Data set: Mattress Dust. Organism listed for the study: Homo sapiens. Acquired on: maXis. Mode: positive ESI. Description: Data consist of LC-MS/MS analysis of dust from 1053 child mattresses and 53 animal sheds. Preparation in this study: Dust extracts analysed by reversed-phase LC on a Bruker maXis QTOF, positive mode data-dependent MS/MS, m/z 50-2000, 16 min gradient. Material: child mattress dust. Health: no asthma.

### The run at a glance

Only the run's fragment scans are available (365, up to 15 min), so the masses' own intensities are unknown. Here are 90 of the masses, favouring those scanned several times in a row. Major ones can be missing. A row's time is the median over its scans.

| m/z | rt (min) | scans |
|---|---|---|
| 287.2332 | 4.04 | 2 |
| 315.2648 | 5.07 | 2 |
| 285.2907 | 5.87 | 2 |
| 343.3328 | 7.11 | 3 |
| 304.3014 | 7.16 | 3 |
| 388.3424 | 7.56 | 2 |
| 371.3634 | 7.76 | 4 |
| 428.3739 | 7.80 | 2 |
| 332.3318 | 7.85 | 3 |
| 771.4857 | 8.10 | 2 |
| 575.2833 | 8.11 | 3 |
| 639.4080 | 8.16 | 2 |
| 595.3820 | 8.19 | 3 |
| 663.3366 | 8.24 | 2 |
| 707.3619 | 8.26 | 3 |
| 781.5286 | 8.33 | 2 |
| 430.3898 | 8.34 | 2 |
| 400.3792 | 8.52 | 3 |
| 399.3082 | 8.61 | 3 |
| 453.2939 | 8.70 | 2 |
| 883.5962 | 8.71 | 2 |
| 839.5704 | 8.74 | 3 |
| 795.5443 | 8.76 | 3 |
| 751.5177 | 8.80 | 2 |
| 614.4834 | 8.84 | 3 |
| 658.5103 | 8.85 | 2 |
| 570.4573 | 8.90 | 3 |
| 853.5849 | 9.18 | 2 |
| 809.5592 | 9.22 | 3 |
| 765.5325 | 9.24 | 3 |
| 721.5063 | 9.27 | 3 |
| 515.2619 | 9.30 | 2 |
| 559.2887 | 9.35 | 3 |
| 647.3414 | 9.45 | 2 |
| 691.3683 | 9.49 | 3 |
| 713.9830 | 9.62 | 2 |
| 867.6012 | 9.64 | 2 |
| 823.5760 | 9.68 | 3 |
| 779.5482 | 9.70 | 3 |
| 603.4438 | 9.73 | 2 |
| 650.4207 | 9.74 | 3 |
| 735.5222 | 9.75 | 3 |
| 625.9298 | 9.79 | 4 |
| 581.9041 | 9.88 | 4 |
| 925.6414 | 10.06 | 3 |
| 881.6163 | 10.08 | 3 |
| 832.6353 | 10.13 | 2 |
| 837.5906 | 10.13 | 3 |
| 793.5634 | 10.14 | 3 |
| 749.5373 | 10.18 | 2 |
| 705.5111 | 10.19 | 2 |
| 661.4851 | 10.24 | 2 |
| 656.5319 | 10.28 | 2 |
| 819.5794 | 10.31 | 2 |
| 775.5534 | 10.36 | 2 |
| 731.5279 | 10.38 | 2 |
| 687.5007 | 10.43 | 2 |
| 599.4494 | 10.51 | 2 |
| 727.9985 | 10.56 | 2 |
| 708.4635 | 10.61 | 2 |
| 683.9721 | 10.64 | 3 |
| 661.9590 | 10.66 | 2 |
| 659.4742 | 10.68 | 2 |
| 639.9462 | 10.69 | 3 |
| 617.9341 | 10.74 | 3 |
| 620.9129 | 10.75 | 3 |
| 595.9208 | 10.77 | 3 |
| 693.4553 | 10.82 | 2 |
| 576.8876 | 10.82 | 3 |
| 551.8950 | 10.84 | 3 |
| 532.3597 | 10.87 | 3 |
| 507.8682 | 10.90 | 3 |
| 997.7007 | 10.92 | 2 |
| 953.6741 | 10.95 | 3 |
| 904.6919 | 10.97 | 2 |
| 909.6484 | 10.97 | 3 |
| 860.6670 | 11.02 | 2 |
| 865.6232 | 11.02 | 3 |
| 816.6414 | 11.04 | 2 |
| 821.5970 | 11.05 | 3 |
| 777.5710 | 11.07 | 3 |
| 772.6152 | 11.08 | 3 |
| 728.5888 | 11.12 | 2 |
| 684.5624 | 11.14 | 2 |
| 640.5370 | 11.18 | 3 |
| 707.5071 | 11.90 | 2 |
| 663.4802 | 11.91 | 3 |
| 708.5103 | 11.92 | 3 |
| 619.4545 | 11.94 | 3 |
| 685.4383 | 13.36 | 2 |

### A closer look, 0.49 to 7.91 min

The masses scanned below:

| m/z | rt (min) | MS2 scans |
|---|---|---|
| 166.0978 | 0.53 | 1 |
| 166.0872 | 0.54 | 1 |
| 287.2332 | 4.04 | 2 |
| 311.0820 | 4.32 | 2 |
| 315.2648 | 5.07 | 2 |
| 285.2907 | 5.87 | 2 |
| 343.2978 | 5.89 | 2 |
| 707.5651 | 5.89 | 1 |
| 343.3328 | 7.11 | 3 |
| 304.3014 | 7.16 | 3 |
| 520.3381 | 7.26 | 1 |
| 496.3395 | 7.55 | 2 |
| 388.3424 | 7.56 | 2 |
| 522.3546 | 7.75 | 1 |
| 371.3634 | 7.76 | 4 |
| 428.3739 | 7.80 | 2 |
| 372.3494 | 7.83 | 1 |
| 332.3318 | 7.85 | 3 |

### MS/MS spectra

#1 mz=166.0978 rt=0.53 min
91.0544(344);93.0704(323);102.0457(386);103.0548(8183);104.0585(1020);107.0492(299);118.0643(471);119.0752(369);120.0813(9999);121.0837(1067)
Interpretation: Candidate ion formulas, none certain: C8H12N3O+, score 0.52. The first would be C8H11N3O as [M+H]+.

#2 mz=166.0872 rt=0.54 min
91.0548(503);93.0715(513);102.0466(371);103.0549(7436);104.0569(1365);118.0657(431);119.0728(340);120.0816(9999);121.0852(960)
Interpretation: Phenylalanine, NC(Cc1ccccc1)C(=O)O; C9H11NO2, [M+H]+. No standard was run. (p = 0.92). Likely class: Carboxylic acids and derivatives.
Peak assignments:
91.0548: C7H7+ benzyl/tropylium
93.0715: C7H9+ (piece *Cc1ccccc1)
103.0549: C8H7+ (CH5NO2 lost)
118.0657: C8H8N+ (CH4O2 lost)
120.0816: C8H10N+ phenylalanine immonium
Ranked candidates for C9H11NO2 [M+H]+:
Phenylalanine, NC(Cc1ccccc1)C(=O)O, p=0.92
not listed, p=0.08

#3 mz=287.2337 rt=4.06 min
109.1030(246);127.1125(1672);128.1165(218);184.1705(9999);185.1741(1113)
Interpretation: Likely carboxymethyl-dimethyl-[3-(octanoylamino)propyl]azanium, CCCCCCCC(=O)NCCC[N+](C)(C)CC(=O)[O-] (C15H30N2O3, [M+H]+). (p = 0.82).
Peak assignments:
127.1125: C8H15O+ (piece *C(=O)CCCCCCC)
184.1705: C11H22NO+ (piece *CCCNC(=O)CCCCCCC)
Ranked candidates for C15H30N2O3 [M+H]+:
carboxymethyl-dimethyl-[3-(octanoylamino)propyl]azanium, CCCCCCCC(=O)NCCC[N+](C)(C)CC(=O)[O-], p=0.82
not listed, p=0.18

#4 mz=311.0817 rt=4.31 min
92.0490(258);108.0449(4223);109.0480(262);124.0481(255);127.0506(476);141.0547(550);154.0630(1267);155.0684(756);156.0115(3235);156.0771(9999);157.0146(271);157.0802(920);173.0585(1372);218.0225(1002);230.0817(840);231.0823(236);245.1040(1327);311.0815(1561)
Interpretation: Likely Sulfadimethoxine, COc1cc(NS(=O)(=O)c2ccc(N)cc2)nc(OC)n1 (C12H14N4O4S, [M+H]+). (p = 0.78). Likely class: Benzene and substituted derivatives.
Peak assignments:
108.0449: C6H6NO+
127.0506: C5H7N2O2+ (C7H8N2O2S lost)
141.0547: C7H9O3+ (C5H6N4OS lost)
156.0115: C6H6NO2S+ (piece *S(=O)(=O)c1ccc(N)cc1)
156.0771: C6H10N3O2+ (piece *Nc1cc(OC)nc(OC)n1)
218.0225: C6H8N3O4S+ (piece *S(=O)(=O)Nc1cc(OC)nc(OC)n1)
245.1040: C12H13N4O2+ (H2O2S lost)
311.0815: C12H15N4O4S+ precursor
Ranked candidates for C12H14N4O4S [M+H]+:
Sulfadimethoxine, COc1cc(NS(=O)(=O)c2ccc(N)cc2)nc(OC)n1, p=0.78
sulphamoprine, COc1cc(OC)nc(NS(=O)(=O)c2ccc(N)cc2)n1, p=0.09
Sulfadoxine, COc1ncnc(NS(=O)(=O)c2ccc(N)cc2)c1OC, p=0.05
not listed, p=0.08

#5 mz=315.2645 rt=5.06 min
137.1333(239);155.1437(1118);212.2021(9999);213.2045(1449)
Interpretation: Tentatively 2-[3-(decanoylamino)propyl-dimethylazaniumyl]acetate, CCCCCCCCCC(=O)NCCC[N+](C)(C)CC(=O)[O-] (C17H34N2O3, [M+H]+). (p = 0.54).
Peak assignments:
155.1437: C10H19O+ (C7H16N2O2 lost)
212.2021: C13H26NO+ (C4H9NO2 lost)
Ranked candidates for C17H34N2O3 [M+H]+:
2-[3-(decanoylamino)propyl-dimethylazaniumyl]acetate, CCCCCCCCCC(=O)NCCC[N+](C)(C)CC(=O)[O-], p=0.54
not listed, p=0.46

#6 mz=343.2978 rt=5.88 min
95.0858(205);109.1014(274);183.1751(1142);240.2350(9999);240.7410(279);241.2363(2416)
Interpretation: Best ion formula, uncertain: C19H39N2O3+. Another ion of the same compound would help confirm this. Some main peaks are unassigned, so the spectrum may be mixed.

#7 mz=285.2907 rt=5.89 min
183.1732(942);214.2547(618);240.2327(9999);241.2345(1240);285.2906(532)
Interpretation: Likely N-[3-(Dimethylamino)propyl]dodecanamide, CCCCCCCCCCCC(=O)NCCCN(C)C or a close isomer (C17H36N2O, [M+H]+). (p = 0.90). Likely class: Fatty Acyls.
Peak assignments:
183.1732: C12H23O+ (C5H14N2 lost)
214.2547: C14H32N+ (C3H5NO lost)
240.2327: C15H30NO+ (C2H7N lost)
285.2906: C17H37N2O+ precursor

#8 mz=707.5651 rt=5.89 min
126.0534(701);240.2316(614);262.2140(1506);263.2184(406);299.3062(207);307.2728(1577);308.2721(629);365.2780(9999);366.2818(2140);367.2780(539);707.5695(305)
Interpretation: Ion formula C38H76N4NaO6+; adduct and structure open. (p = 0.98). Likely class: Carboxylic acids and derivatives.
Peak assignments:
240.2316: C15H30NO+
308.2721: C18H34N3O+
707.5695: C38H76N4NaO6+ precursor

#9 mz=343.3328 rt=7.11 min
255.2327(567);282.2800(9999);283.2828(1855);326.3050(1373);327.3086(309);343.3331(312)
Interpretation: Likely formula C20H42N2O2 ([M+H]+, ion C20H43N2O2+). (p = 0.99).
Peak assignments:
255.2327: C16H31O2+ (C4H12N2 lost)
282.2800: C18H36NO+ (C2H7NO lost)
326.3050: C20H40NO2+ (NH3 lost)
343.3331: C20H43N2O2+ precursor

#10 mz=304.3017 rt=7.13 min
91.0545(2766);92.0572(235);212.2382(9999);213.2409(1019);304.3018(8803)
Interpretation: Benzododecinium, CCCCCCCCCCCC[N+](C)(C)Cc1ccccc1 or a close isomer (C21H38N, [M]+). (p = 0.97). Likely class: Benzene and substituted derivatives.
Peak assignments:
91.0545: C7H7+
212.2382: C14H30N+ (C7H8 lost)
304.3018: C21H38N+ precursor

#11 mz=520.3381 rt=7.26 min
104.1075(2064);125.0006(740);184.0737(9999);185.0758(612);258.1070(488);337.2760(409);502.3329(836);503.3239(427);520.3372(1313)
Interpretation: LPC 18:2, C26H50NO7P, [M+H]+; lysophosphatidylcholine by its class-specific fragments.
Peak assignments:
104.1075: C5H14NO+
125.0006: C2H6O4P+
502.3329: C26H49NO6P+ (H2O lost)
520.3372: C26H51NO7P+ precursor

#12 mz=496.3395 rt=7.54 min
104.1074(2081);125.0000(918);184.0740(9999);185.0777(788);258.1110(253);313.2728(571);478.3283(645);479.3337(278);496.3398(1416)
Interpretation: Lipid: LPC 16:0 (C24H50NO7P, [M+H]+).
Peak assignments:
104.1074: C5H14NO+
125.0000: C2H6O4P+
313.2728: C19H37O3+ (C5H14NO4P lost)
478.3283: C24H49NO6P+ (H2O lost)
496.3398: C24H51NO7P+ precursor

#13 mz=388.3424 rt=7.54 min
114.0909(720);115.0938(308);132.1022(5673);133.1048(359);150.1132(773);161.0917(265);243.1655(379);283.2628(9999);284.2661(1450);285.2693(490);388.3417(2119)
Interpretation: Likely 2-[bis(2-hydroxyethyl)amino]ethyl hexadecanoate, CCCCCCCCCCCCCCCC(=O)OCCN(CCO)CCO or a close isomer (C22H45NO4, [M+H]+). (p = 0.71). Likely class: Fatty Acyls.
Peak assignments:
114.0909: C6H12NO+
132.1022: C6H14NO2+
150.1132: C6H16NO3+
283.2628: C18H35O2+ (C4H11NO2 lost)
388.3417: C22H46NO4+ precursor

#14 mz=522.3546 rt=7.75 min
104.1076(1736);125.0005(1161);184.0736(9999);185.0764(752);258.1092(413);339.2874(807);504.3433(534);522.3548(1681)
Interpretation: Lipid: LPC 18:1 (C26H52NO7P, [M+H]+).
Peak assignments:
104.1076: C5H14NO+
125.0005: C2H6O4P+
258.1092: C8H21NO6P+
339.2874: C21H39O3+ (C5H14NO4P lost)
504.3433: C26H51NO6P+ (H2O lost)
522.3548: C26H53NO7P+ precursor

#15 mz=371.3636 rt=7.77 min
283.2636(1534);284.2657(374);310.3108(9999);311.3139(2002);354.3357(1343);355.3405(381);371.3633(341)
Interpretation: Likely formula C22H46N2O2 ([M+H]+, ion C22H47N2O2+). (p = 0.99).
Peak assignments:
283.2636: C18H35O2+ (C4H12N2 lost)
310.3108: C20H40NO+ (C2H7NO lost)
354.3357: C22H44NO2+ (NH3 lost)
371.3633: C22H47N2O2+ precursor

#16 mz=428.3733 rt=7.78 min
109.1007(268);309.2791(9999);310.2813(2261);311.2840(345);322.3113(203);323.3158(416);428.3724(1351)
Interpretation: Tentatively CCCCCCCCC=CCCCCCCCC(=O)OCC[N+](C)(CCO)CCO or a related isomer (C25H50NO4, [M]+). (p = 0.59).
Peak assignments:
309.2791: C20H37O2+ (C5H13NO2 lost)
428.3724: C25H50NO4+ precursor

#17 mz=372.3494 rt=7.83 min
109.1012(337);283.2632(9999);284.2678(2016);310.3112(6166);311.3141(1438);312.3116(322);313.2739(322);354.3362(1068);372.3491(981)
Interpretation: Likely formula C22H45NO3 ([M+H]+, ion C22H46NO3+). (p = 0.82).
Peak assignments:
283.2632: C18H35O2+ (C4H11NO lost)
310.3112: C20H40NO+ (C2H6O2 lost)
354.3362: C22H44NO2+ (H2O lost)
372.3491: C22H46NO3+ precursor
Ranked candidates for C22H46NO3 [M]+:
2-hexadecanoyloxyethyl-(2-hydroxyethyl)-dimethylazanium, CCCCCCCCCCCCCCCC(=O)OCC[N+](C)(C)CCO, p=0.11
not listed, p=0.89

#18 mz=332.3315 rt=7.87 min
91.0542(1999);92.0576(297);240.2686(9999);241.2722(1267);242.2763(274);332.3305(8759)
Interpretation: Benzyl-dimethyl-tetradecylammonium, CCCCCCCCCCCCCC[N+](C)(C)Cc1ccccc1 or a close isomer (C23H42N, [M]+). (p = 0.97). Likely class: Benzene and substituted derivatives.
Peak assignments:
91.0542: C7H7+
240.2686: C16H34N+ (C7H8 lost)
332.3305: C23H42N+ precursor

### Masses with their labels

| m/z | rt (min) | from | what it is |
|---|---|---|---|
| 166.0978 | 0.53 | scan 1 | not assigned |
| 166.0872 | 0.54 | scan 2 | Phenylalanine, C9H11NO2 [M+H]+ |
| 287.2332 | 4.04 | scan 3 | likely carboxymethyl-dimethyl-[3-(octanoylamino)propyl]azanium, C15H30N2O3 [M+H]+, usually a lab contaminant |
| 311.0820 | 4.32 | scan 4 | likely Sulfadimethoxine, C12H14N4O4S [M+H]+, often an added standard |
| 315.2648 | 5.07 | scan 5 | tentatively 2-[3-(decanoylamino)propyl-dimethylazaniumyl]acetate, C17H34N2O3 [M+H]+, usually a lab contaminant |
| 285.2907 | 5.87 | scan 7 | likely N-[3-(Dimethylamino)propyl]dodecanamide or an isomer, C17H36N2O [M+H]+, usually a lab contaminant |
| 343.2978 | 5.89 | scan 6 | tentatively C19H39N2O3+ (the spectrum may be mixed) |
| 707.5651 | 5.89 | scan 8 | C38H76N4NaO6+ |
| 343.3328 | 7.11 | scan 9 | probably C20H42N2O2 [M+H]+ |
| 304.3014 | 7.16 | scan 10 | Benzododecinium or an isomer, C21H38N [M]+, usually a lab contaminant |
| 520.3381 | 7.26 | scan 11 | LPC 18:2, C26H50NO7P [M+H]+ |
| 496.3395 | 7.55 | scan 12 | LPC 16:0, C24H50NO7P [M+H]+ |
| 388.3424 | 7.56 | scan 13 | likely 2-[bis(2-hydroxyethyl)amino]ethyl hexadecanoate or an isomer, C22H45NO4 [M+H]+, usually a lab contaminant |
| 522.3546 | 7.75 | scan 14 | LPC 18:1, C26H52NO7P [M+H]+ |
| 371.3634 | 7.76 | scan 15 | probably C22H46N2O2 [M+H]+ |
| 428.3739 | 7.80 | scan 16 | tentatively CCCCCCCCC=CCCCCCCCC(=O)OCC[N+](C)(CCO)CCO or an isomer, C25H50NO4 [M]+, usually a lab contaminant |
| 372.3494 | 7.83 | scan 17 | probably C22H45NO3 [M+H]+ |
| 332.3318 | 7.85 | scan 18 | Benzyl-dimethyl-tetradecylammonium or an isomer, C23H42N [M]+, usually a lab contaminant |